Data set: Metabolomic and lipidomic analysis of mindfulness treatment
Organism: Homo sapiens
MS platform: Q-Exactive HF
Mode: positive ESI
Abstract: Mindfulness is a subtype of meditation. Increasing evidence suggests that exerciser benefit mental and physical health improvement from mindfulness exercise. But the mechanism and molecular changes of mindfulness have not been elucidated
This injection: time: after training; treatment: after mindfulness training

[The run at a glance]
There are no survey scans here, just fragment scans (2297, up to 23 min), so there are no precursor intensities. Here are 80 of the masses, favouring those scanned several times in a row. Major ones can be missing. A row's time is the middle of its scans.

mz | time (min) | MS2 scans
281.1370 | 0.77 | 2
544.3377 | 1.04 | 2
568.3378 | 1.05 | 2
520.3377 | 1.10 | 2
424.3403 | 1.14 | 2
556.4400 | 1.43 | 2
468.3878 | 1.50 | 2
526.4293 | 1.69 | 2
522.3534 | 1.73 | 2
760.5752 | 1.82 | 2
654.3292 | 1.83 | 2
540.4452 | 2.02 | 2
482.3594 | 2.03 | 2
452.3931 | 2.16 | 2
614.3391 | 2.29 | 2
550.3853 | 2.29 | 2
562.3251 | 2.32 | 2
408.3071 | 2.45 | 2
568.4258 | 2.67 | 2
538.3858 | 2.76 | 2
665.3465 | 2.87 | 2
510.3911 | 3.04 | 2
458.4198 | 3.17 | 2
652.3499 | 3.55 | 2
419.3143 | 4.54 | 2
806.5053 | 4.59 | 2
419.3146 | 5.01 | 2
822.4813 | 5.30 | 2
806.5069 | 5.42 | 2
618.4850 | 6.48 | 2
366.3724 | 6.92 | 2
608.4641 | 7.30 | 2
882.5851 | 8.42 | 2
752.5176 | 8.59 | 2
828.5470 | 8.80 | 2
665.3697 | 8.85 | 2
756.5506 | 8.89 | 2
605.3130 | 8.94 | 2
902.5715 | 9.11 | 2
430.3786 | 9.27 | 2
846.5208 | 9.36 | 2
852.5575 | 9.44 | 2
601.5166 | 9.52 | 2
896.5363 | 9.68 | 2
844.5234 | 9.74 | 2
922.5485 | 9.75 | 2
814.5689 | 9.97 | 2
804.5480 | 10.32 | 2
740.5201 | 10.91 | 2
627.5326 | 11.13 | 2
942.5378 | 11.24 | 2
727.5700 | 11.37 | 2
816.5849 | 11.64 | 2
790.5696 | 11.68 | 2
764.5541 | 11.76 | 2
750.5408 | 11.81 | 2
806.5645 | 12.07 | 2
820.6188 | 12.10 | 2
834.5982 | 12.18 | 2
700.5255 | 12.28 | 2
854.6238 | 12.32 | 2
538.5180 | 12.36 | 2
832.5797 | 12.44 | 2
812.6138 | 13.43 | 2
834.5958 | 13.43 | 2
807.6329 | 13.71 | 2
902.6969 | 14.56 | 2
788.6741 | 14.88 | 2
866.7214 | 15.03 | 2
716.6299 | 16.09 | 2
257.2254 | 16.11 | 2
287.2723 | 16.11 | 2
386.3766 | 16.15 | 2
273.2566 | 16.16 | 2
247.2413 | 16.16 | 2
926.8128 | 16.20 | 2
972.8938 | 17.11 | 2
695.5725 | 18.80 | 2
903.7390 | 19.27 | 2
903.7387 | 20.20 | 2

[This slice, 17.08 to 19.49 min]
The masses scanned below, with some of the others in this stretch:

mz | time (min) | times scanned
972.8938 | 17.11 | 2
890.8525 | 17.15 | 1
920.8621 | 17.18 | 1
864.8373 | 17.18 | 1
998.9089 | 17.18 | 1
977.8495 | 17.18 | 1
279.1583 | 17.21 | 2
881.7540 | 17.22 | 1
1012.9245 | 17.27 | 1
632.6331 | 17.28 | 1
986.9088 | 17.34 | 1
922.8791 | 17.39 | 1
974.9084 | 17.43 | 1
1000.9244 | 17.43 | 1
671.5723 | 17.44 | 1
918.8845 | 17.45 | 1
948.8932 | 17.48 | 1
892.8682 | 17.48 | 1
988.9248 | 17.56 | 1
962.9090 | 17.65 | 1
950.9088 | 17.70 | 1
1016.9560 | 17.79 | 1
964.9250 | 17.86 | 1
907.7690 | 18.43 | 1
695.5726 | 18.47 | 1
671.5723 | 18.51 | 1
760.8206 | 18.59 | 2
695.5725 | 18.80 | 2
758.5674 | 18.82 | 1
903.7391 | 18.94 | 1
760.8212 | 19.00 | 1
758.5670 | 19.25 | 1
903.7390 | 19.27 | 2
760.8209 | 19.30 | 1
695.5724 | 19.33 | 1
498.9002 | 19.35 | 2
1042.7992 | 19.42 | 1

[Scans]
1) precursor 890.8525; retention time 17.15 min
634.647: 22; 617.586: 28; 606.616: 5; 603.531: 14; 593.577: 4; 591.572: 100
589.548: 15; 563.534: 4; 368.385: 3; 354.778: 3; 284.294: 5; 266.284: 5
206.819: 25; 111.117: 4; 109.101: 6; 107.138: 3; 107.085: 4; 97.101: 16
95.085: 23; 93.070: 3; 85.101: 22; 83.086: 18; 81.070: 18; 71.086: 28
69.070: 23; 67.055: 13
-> Ion formula probably C57H112NO5+.
Peaks:
- 67.055 C5H7+
- 69.070 C5H9+
- 71.086 C5H11+
- 81.070 C6H9+
- 83.086 C6H11+
- 85.101 C6H13+
- 95.085 C7H11+
- 97.101 C7H13+
- 107.085 C8H11+
- 109.101 C8H13+
- 111.117 C8H15+
- 266.284 C18H36N+
- 284.294 C18H38NO+
- 591.572 C39H75O3+
- 606.616 C40H80NO2+
- 617.586 C41H77O3+

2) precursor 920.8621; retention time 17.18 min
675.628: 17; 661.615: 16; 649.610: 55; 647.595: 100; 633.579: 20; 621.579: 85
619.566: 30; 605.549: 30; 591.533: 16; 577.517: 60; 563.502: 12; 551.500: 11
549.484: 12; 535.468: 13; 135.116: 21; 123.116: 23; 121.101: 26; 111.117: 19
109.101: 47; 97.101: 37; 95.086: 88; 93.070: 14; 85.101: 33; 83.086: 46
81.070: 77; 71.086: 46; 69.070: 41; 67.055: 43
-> Lipid: TG 55:1 (C58H110O6, [M+NH4]+).
Peaks:
- 67.055 C5H7+
- 69.070 C5H9+
- 71.086 C5H11+
- 81.070 C6H9+
- 83.086 C6H11+
- 85.101 C6H13+
- 93.070 C7H9+
- 95.086 C7H11+
- 97.101 C7H13+
- 109.101 C8H13+
- 111.117 C8H15+
- 121.101 C9H13+
- 123.116 C9H15+
- 135.116 C10H15+
- 563.502 C36H67O4+
- 577.517 C37H69O4+
- 605.549 C39H73O4+
- 619.566 C40H75O4+
- 647.595 C42H79O4+
- 661.615 C43H81O4+
- 675.628 C44H83O4+

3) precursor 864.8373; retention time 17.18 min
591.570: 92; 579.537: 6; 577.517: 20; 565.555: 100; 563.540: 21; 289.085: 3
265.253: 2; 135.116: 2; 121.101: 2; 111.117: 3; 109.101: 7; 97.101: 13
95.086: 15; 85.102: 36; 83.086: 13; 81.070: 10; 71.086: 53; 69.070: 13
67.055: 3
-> C55H110NO5+; most likely C55H106O5 as [M+NH4]+. No structure assigned. Likely class: Glycerolipids.
Peaks:
- 69.070 C5H9+
- 71.086 C5H11+
- 81.070 C6H9+
- 83.086 C6H11+
- 85.102 C6H13+
- 95.086 C7H11+
- 97.101 C7H13+
- 109.101 C8H13+
- 563.540 C37H71O3+
- 565.555 C37H73O3+
- 579.537 C37H71O4+
- 591.570 C39H75O3+

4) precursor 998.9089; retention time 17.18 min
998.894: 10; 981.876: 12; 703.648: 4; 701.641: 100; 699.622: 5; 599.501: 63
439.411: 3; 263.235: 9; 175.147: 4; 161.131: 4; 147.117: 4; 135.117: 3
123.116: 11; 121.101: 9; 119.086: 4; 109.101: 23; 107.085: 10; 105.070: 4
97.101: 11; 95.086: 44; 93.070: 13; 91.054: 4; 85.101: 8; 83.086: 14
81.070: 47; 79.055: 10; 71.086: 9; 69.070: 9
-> Level 3: TG 61:4 | C64H116O6 | [M+NH4]+.
Peaks:
- 69.070 C5H9+
- 71.086 C5H11+
- 79.055 C6H7+
- 81.070 C6H9+
- 83.086 C6H11+
- 85.101 C6H13+
- 93.070 C7H9+
- 95.086 C7H11+
- 97.101 C7H13+
- 105.070 C8H9+
- 107.085 C8H11+
- 109.101 C8H13+
- 121.101 C9H13+
- 123.116 C9H15+
- 599.501 C39H67O4+

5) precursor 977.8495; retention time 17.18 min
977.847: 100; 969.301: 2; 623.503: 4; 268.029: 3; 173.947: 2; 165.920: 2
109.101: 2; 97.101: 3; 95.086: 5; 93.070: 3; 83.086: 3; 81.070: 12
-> Ion formula probably C62H114NaO6+.
Peaks:
- 81.070 C6H9+
- 83.086 C6H11+
- 93.070 C7H9+
- 95.086 C7H11+
- 97.101 C7H13+
- 109.101 C8H13+
- 623.503 C39H68NaO4+
- 977.847 C62H114NaO6+ precursor

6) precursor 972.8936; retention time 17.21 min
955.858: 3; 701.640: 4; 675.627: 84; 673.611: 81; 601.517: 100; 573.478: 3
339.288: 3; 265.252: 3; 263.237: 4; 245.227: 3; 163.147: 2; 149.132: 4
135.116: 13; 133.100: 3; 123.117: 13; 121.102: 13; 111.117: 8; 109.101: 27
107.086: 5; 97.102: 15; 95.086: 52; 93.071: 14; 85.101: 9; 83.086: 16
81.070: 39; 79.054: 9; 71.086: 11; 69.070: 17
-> [M+NH4]+ of TG 59:3, C62H114O6 (rule-based lipid annotation).
Peaks:
- 69.070 C5H9+
- 71.086 C5H11+
- 79.054 C6H7+
- 81.070 C6H9+
- 83.086 C6H11+
- 85.101 C6H13+
- 93.071 C7H9+
- 95.086 C7H11+
- 97.102 C7H13+
- 107.086 C8H11+
- 109.101 C8H13+
- 111.117 C8H15+
- 121.102 C9H13+
- 123.117 C9H15+
- 135.116 C10H15+
- 263.237 C18H31O+
- 601.517 C39H69O4+
- 673.611 C44H81O4+
- 675.627 C44H83O4+

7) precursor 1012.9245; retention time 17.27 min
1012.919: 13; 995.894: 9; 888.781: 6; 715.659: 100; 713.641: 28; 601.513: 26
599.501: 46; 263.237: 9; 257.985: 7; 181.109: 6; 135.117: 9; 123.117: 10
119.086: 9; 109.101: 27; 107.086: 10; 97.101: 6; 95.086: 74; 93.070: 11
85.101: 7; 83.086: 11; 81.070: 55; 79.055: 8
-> [M+NH4]+ of TG 62:4, C65H118O6 (rule-based lipid annotation).
Peaks:
- 79.055 C6H7+
- 81.070 C6H9+
- 83.086 C6H11+
- 85.101 C6H13+
- 93.070 C7H9+
- 95.086 C7H11+
- 97.101 C7H13+
- 107.086 C8H11+
- 109.101 C8H13+
- 119.086 C9H11+
- 123.117 C9H15+
- 135.117 C10H15+
- 263.237 C18H31O+
- 715.659 C47H87O4+
- 1012.919 C65H122NO6+ precursor

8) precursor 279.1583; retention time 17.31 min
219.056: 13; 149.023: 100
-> [M+H]+ of C16H22O4. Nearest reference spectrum Dibutyl phthalate, c1cccc(C(=O)OCCCC)c1C(=O)OCCCC; the fit is partial, so an isomer is as likely. Compound class: Benzenoids / Benzene and substituted derivatives.
Peaks:
- 149.023 C8H5O3+

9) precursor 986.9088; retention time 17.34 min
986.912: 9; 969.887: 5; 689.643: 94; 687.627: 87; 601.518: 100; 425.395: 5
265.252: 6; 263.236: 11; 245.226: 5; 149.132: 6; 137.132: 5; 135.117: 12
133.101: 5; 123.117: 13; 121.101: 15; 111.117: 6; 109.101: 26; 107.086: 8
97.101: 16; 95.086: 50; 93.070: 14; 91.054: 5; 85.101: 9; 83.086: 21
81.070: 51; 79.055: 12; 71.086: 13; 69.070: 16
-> triacylglycerol; TG 60:3; C63H116O6; [M+NH4]+.
Peaks:
- 69.070 C5H9+
- 71.086 C5H11+
- 79.055 C6H7+
- 81.070 C6H9+
- 83.086 C6H11+
- 85.101 C6H13+
- 91.054 C7H7+
- 93.070 C7H9+
- 95.086 C7H11+
- 97.101 C7H13+
- 107.086 C8H11+
- 109.101 C8H13+
- 111.117 C8H15+
- 121.101 C9H13+
- 123.117 C9H15+
- 133.101 C10H13+
- 135.117 C10H15+
- 137.132 C10H17+
- 149.132 C11H17+
- 245.226 C18H29+
- 265.252 C18H33O+
- 601.518 C39H69O4+
- 687.627 C45H83O4+
- 689.643 C45H85O4+
- 969.887 C63H117O6+ loss of NH3
- 986.912 C63H120NO6+ precursor

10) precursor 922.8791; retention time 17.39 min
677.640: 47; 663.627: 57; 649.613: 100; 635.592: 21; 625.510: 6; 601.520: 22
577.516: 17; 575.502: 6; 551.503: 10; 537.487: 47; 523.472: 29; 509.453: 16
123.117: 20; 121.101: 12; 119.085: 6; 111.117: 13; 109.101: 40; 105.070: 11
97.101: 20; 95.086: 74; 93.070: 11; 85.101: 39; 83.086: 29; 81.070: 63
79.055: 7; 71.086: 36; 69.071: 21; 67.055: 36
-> triacylglycerol; TG 55:0; C58H112O6; [M+NH4]+.
Peaks:
- 67.055 C5H7+
- 69.071 C5H9+
- 71.086 C5H11+
- 79.055 C6H7+
- 81.070 C6H9+
- 83.086 C6H11+
- 85.101 C6H13+
- 93.070 C7H9+
- 95.086 C7H11+
- 97.101 C7H13+
- 105.070 C8H9+
- 109.101 C8H13+
- 111.117 C8H15+
- 119.085 C9H11+
- 121.101 C9H13+
- 123.117 C9H15+
- 523.472 C33H63O4+
- 537.487 C34H65O4+
- 551.503 C35H67O4+
- 649.613 C42H81O4+
- 663.627 C43H83O4+

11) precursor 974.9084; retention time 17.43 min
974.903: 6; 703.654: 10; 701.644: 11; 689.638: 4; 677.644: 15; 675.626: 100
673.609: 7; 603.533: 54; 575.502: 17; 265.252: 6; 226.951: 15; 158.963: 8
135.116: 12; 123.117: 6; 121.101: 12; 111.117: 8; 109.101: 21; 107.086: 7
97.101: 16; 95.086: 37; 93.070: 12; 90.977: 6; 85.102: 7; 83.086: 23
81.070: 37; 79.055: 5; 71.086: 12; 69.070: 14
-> Lipid: TG 59:2 (C62H116O6, [M+NH4]+). Sum composition; the individual chains are not resolved.
Peaks:
- 69.070 C5H9+
- 71.086 C5H11+
- 79.055 C6H7+
- 81.070 C6H9+
- 83.086 C6H11+
- 85.102 C6H13+
- 93.070 C7H9+
- 95.086 C7H11+
- 97.101 C7H13+
- 107.086 C8H11+
- 109.101 C8H13+
- 111.117 C8H15+
- 121.101 C9H13+
- 123.117 C9H15+
- 135.116 C10H15+
- 265.252 C18H33O+
- 575.502 C37H67O4+
- 603.533 C39H71O4+
- 675.626 C44H83O4+
- 677.644 C44H85O4+
- 701.644 C46H85O4+
- 974.903 C62H120NO6+ precursor

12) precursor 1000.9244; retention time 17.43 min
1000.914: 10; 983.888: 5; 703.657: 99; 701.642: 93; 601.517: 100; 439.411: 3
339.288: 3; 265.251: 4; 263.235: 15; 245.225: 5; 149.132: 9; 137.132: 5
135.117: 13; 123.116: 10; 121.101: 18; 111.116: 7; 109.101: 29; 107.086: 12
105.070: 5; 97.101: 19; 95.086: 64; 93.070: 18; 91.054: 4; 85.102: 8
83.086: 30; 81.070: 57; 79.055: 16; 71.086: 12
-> Lipid: TG 61:3 (C64H118O6, [M+NH4]+). Only the total of carbons and double bonds is known.
Peaks:
- 71.086 C5H11+
- 79.055 C6H7+
- 81.070 C6H9+
- 83.086 C6H11+
- 85.102 C6H13+
- 91.054 C7H7+
- 93.070 C7H9+
- 95.086 C7H11+
- 97.101 C7H13+
- 105.070 C8H9+
- 107.086 C8H11+
- 109.101 C8H13+
- 111.116 C8H15+
- 121.101 C9H13+
- 123.116 C9H15+
- 135.117 C10H15+
- 137.132 C10H17+
- 149.132 C11H17+
- 601.517 C39H69O4+
- 701.642 C46H85O4+

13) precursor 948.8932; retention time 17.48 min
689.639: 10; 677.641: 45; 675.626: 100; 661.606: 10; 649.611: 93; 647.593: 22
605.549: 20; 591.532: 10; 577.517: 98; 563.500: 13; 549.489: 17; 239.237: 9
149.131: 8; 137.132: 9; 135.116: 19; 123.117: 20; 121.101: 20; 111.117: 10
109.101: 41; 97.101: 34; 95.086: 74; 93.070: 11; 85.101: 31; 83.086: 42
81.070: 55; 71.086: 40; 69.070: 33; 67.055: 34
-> triacylglycerol; TG 57:1; C60H114O6; [M+NH4]+.
Peaks:
- 67.055 C5H7+
- 69.070 C5H9+
- 71.086 C5H11+
- 81.070 C6H9+
- 83.086 C6H11+
- 85.101 C6H13+
- 93.070 C7H9+
- 95.086 C7H11+
- 97.101 C7H13+
- 109.101 C8H13+
- 111.117 C8H15+
- 121.101 C9H13+
- 123.117 C9H15+
- 135.116 C10H15+
- 137.132 C10H17+
- 239.237 C16H31O+
- 549.489 C35H65O4+
- 577.517 C37H69O4+
- 605.549 C39H73O4+
- 675.626 C44H83O4+

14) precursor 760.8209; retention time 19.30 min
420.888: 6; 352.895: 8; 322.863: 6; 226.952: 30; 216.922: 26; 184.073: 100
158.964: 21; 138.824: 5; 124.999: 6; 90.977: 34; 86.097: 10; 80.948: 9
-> Probably not a sample metabolite as such: salt cluster ion, C10H10O20ClNa12+.

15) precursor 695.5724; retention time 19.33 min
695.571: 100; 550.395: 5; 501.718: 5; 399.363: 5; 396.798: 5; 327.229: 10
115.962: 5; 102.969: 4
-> Ion formula probably C47H76NaO2+. Another ion of the same compound would help confirm this.

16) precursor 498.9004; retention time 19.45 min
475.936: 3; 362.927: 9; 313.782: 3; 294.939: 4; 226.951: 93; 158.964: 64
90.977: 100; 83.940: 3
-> Likely salt cluster ion.

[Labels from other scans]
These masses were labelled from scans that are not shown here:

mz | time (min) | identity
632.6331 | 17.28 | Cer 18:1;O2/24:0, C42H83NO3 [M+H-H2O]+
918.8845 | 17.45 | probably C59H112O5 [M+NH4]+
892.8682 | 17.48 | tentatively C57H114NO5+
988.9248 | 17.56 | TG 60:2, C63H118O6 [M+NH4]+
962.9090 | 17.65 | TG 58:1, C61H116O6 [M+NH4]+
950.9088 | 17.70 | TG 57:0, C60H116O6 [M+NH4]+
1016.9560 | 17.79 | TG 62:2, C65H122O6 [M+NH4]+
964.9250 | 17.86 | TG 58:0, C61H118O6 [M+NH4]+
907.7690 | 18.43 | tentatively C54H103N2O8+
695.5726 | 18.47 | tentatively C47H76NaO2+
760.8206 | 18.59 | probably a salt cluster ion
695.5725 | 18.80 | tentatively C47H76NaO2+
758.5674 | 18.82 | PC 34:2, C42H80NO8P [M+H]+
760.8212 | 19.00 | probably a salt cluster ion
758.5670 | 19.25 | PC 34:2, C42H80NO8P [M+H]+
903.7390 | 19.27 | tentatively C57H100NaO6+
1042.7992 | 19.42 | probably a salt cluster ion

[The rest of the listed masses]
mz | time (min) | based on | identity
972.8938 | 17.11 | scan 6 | TG 59:3, C62H114O6 [M+NH4]+
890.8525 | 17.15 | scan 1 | tentatively C57H112NO5+
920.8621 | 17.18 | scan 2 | TG 55:1, C58H110O6 [M+NH4]+
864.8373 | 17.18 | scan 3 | probably C55H106O5 [M+NH4]+
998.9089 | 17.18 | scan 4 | TG 61:4, C64H116O6 [M+NH4]+
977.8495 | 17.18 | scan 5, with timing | probably [M+Na]+ of the molecule that gives 972.8938 (TG 59:3)
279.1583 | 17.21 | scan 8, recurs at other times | tentatively Dibutyl phthalate or an isomer, C16H22O4 [M+H]+, usually a lab contaminant (perhaps background, or a peak's tail)
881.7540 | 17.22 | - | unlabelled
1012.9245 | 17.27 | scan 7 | TG 62:4, C65H118O6 [M+NH4]+
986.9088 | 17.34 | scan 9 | TG 60:3, C63H116O6 [M+NH4]+
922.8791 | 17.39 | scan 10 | TG 55:0, C58H112O6 [M+NH4]+
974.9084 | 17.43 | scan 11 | TG 59:2, C62H116O6 [M+NH4]+
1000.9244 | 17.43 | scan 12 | TG 61:3, C64H118O6 [M+NH4]+
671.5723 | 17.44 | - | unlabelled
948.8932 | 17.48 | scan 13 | TG 57:1, C60H114O6 [M+NH4]+
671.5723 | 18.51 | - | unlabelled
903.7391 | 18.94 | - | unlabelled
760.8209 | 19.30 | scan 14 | probably a salt cluster ion
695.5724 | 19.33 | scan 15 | tentatively C47H76NaO2+
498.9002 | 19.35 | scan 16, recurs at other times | probably a salt cluster ion (perhaps background, or a peak's tail)

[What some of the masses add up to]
- At 17.11 min, 2 masses probably come from one molecule, TG 59:3 (C62H114O6): 972.8938 [M+NH4]+ and 977.8495 [M+Na]+.